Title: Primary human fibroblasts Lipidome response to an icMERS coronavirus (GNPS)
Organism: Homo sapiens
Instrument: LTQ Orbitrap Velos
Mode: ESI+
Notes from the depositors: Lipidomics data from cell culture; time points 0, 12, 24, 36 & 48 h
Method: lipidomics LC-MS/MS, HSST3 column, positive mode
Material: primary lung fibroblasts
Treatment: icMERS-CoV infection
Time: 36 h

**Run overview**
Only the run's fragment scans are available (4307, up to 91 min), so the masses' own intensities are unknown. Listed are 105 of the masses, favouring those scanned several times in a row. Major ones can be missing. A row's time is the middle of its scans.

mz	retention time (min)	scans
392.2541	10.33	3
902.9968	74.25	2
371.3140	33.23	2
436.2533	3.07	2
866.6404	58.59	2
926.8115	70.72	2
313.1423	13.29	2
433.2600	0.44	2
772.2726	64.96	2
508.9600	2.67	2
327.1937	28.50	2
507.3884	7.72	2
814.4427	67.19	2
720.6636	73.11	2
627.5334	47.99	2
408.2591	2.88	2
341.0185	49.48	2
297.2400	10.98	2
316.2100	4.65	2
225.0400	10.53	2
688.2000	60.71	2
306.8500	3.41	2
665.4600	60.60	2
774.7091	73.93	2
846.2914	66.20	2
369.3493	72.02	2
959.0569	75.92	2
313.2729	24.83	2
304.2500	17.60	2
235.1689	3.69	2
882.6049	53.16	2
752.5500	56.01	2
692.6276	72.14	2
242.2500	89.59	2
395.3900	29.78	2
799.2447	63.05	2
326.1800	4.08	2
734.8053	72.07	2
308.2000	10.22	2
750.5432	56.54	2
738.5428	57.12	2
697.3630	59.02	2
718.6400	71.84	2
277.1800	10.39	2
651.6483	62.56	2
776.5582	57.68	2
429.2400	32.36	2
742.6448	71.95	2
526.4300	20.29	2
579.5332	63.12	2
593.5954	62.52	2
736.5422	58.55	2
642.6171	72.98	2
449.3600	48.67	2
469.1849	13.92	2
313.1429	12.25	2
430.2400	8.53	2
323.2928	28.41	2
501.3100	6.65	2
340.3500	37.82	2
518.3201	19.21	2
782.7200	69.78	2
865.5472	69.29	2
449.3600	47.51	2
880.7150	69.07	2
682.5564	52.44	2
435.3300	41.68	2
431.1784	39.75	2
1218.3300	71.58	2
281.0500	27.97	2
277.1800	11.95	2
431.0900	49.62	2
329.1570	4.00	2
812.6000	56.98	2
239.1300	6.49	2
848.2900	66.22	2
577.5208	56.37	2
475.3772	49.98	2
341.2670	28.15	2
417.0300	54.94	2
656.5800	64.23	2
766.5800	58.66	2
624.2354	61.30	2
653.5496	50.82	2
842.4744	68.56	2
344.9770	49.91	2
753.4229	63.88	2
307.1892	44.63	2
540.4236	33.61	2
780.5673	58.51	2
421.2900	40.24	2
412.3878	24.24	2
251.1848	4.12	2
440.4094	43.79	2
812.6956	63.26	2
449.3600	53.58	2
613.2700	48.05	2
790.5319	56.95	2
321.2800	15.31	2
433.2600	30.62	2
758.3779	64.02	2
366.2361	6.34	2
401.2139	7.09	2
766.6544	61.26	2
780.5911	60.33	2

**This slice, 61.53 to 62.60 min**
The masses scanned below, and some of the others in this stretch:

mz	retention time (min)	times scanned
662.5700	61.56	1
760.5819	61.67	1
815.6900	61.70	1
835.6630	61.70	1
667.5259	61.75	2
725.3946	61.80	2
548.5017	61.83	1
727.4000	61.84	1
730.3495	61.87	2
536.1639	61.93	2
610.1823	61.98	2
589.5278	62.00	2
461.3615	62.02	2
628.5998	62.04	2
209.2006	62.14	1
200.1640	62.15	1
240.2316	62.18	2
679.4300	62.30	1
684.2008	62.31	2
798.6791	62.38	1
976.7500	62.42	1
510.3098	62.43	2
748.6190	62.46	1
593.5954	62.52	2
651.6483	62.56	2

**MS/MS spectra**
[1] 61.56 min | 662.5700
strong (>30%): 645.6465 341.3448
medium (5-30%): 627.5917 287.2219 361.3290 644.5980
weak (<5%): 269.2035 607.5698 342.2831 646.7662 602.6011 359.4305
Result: Best ion formula, uncertain: C41H76NO5+. A better scan would help confirm this.

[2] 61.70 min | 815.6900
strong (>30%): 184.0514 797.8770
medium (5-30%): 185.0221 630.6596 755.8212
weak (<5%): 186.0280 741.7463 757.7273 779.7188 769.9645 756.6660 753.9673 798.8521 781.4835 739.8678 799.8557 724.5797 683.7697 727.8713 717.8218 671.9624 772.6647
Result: Best ion formula, uncertain: C47H94N2O6P+. The selected precursor is its M+2 isotope peak. Estimated probability 0.50.

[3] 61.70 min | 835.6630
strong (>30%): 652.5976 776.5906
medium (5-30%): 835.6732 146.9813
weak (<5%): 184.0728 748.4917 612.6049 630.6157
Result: Lipid SM 42:2;O2 (C47H93N2O6P, [M+Na]+); chains and positions are not fixed. Estimated probability 0.94.
Annotated peaks: 146.9813 C2H5NaO4P+; 776.5906 C44H84NNaO6P+ loss of C3H9N; 835.6732 precursor

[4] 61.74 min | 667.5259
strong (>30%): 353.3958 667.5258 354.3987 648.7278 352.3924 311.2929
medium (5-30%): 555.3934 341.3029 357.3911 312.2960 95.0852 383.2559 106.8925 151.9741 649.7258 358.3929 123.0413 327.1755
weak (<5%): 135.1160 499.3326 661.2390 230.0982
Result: Composition C41H72NaO5+; not identified further. A better scan would help confirm this.

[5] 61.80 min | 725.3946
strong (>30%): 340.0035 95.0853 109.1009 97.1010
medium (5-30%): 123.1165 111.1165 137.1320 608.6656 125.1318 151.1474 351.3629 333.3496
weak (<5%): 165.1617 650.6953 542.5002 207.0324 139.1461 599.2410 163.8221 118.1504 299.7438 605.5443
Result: Fragments with one fitting formula: 137.1320 C10H17+, 125.1318 C9H17+, 123.1165 C9H15+, 111.1165 C8H15+, 109.1009 C8H13+, 97.1010 C7H13+, 95.0853 C7H11+.

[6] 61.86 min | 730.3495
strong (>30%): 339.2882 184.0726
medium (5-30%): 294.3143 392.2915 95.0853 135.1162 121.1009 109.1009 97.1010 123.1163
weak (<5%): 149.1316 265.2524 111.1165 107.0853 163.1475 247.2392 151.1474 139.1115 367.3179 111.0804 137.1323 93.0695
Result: Fragments with one fitting formula: 123.1163 C9H15+, 121.1009 C9H13+, 109.1009 C8H13+, 97.1010 C7H13+, 95.0853 C7H11+.

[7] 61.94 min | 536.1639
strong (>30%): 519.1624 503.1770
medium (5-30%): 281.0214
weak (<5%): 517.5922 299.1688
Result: Reads as siloxane background ion. A better scan would help confirm this. Estimated probability 0.93.

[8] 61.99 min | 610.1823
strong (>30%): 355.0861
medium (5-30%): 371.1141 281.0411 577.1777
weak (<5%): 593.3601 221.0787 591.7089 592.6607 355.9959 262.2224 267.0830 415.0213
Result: Reads as siloxane background ion. A better scan would help confirm this. Estimated probability 0.93.

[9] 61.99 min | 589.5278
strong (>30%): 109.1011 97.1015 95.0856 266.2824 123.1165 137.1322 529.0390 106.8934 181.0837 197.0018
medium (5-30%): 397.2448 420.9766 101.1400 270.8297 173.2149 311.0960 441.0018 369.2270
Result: Fragments with one fitting formula: 137.1322 C10H17+, 123.1165 C9H15+, 109.1011 C8H13+, 97.1015 C7H13+, 95.0856 C7H11+.

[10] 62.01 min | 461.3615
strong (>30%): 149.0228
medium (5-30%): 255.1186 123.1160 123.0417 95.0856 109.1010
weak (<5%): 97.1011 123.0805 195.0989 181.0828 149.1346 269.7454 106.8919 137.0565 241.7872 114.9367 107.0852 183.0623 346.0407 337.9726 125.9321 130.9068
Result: Ion C29H49O4+, likely [M+H]+ of C29H48O4; structure open. Estimated probability 0.83. Likely class: Benzene and substituted derivatives. A better scan would help confirm this.
Structure candidates for C29H48O4 [M+H]+, most likely first: 1-O-decyl 2-O-undecyl benzene-1,2-dicarboxylate, CCCCCCCCCCCOC(=O)c1ccccc1C(=O)OCCCCCCCCCC, p=0.16; 2-henicosoxycarbonylbenzoic acid, CCCCCCCCCCCCCCCCCCCCCOC(=O)c1ccccc1C(=O)O, p=0.06; 1-O-decyl 2-O-(9-methyldecyl) benzene-1,2-dicarboxylate, CCCCCCCCCCOC(=O)c1ccccc1C(=O)OCCCCCCCCC(C)C, p=0.03; not listed, p=0.75
Annotated peaks: 95.0856 C7H11+; 97.1011 C7H13+; 109.1010 C8H13+; 123.0805 C8H11O+; 123.1160 C9H15+; 149.0228 C8H5O3+

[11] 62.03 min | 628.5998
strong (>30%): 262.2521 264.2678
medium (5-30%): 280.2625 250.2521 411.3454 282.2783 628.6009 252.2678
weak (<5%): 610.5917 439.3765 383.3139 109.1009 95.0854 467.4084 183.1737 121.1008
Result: Level 3: Cer 42:3;O2 | C42H79NO3 | [M+H-H2O]+.
Annotated peaks: 250.2521 C17H32N+; 252.2678 C17H34N+; 262.2521 C18H32N+; 264.2678 C18H34N+; 280.2625 C18H34NO+; 282.2783 C18H36NO+; 628.6009 precursor

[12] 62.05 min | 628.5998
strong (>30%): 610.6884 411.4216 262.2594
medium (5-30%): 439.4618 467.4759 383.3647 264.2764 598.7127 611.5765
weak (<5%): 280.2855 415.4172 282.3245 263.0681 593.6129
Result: Composition C42H78NO2+; not identified further. A better scan would help confirm this. Some main peaks are unassigned, so the spectrum may be mixed.

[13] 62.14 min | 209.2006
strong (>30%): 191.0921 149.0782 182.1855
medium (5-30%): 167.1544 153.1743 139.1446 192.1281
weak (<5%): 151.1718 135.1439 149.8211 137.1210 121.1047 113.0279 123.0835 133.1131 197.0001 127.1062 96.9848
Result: Precursor loses C3H6 to 167.1544. Fragments with one fitting formula: 167.1544 C10H19N2+.

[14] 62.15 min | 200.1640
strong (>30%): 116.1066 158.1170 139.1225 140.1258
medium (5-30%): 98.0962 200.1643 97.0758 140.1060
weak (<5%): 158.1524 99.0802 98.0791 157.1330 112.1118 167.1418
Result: Ion C11H22NO2+, likely [M+H]+ of C11H21NO2; structure open. Estimated probability 0.74.
Annotated peaks: 98.0962 C6H12N+; 116.1066 C6H14NO+ loss of C5H8O; 140.1060 C8H14NO+ loss of C3H8O; 158.1170 C8H16NO2+ loss of C3H6; 200.1643 precursor

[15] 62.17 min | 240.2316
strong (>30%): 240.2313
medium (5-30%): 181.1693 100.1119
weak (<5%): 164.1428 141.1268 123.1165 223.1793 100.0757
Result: Best ion formula, uncertain: C15H30NO+.

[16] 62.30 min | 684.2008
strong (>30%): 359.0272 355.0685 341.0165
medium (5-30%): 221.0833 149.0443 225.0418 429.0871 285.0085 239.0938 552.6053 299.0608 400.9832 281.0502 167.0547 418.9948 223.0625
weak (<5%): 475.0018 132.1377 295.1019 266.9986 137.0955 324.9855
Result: Reads as siloxane background ion. Estimated probability 0.95.

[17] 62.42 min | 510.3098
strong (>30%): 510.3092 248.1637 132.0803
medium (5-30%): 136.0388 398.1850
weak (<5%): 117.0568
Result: [M+H]+ of C33H39N3O2, probably Cyasorb, CCCCCCCCOc1ccc(-c2nc(-c3ccc(C)cc3C)nc(-c3ccc(C)cc3C)n2)c(O)c1. Estimated probability 0.82. Likely class: Phenol ethers.
Structure candidates for C33H39N3O2 [M+H]+, most likely first: Cyasorb, CCCCCCCCOc1ccc(-c2nc(-c3ccc(C)cc3C)nc(-c3ccc(C)cc3C)n2)c(O)c1, p=0.82; CCCCC(CC)COc1ccc(-c2nc(-c3ccc(C)cc3C)nc(-c3ccc(C)cc3C)n2)c(O)c1, p=0.03; not listed, p=0.15
Annotated peaks: 132.0803 C9H10N+; 136.0388 C7H6NO2+; 248.1637 C15H22NO2+; 398.1850 C25H24N3O2+; 510.3092 precursor

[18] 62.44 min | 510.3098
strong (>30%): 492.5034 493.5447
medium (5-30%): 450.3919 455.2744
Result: Composition C33H40N3O2+; not identified further. A better scan would help confirm this.

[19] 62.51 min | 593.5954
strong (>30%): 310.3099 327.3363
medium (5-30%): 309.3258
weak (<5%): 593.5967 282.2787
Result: Ion C38H77N2O2+, likely [M+H]+ of C38H76N2O2; structure open. Estimated probability 0.99. Likely class: Fatty Acyls.
Structure candidates for C38H76N2O2 [M+H]+, most likely first: CCCCCCCCCCCCCCCCCC(=O)NCCNC(=O)CCCCCCCCCCCCCCCCC, p=0.55; not listed, p=0.45
Annotated peaks: 309.3258 C20H41N2+; 310.3099 C20H40NO+; 327.3363 C20H43N2O+; 593.5967 precursor

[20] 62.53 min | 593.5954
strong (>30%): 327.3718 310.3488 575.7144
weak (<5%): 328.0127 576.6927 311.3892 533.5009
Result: Composition C38H77N2O2+; not identified further. A better scan would help confirm this.

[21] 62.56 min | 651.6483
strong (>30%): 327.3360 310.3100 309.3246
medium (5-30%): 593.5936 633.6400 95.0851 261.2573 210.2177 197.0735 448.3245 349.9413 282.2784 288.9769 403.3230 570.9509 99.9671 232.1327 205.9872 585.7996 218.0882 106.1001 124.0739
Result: Reads as inorganic or metal-containing ion. A better scan would help confirm this. Estimated probability 0.78.

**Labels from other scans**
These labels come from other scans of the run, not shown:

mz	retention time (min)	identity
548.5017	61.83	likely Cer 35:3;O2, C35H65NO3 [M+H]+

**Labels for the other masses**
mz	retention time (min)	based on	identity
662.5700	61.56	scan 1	tentatively C41H76NO5+
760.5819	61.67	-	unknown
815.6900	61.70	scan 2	perhaps an isotope peak of C47H94N2O6P+
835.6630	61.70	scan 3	SM 42:2;O2, C47H93N2O6P [M+Na]+
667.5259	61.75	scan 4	probably C41H72NaO5+
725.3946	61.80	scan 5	unknown
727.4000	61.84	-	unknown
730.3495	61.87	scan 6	unknown
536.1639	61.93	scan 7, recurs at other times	probably a siloxane background ion (perhaps background, or a peak's tail)
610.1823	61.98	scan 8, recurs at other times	probably a siloxane background ion (perhaps background, or a peak's tail)
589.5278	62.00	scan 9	unknown
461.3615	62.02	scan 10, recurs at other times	probably C29H48O4 [M+H]+ (perhaps background, or a peak's tail)
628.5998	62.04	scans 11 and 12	Cer 42:3;O2, C42H79NO3 [M+H-H2O]+
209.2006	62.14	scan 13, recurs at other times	unknown (perhaps background, or a peak's tail)
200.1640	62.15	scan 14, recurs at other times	probably C11H21NO2 [M+H]+ (perhaps background, or a peak's tail)
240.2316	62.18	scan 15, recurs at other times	tentatively C15H30NO+ (perhaps background, or a peak's tail)
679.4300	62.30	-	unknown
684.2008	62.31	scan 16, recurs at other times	probably a siloxane background ion (perhaps background, or a peak's tail)
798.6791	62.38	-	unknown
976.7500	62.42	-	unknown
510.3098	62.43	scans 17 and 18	likely Cyasorb, C33H39N3O2 [M+H]+, usually a lab contaminant
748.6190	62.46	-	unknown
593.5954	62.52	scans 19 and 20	probably C38H76N2O2 [M+H]+
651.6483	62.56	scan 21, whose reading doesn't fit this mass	unknown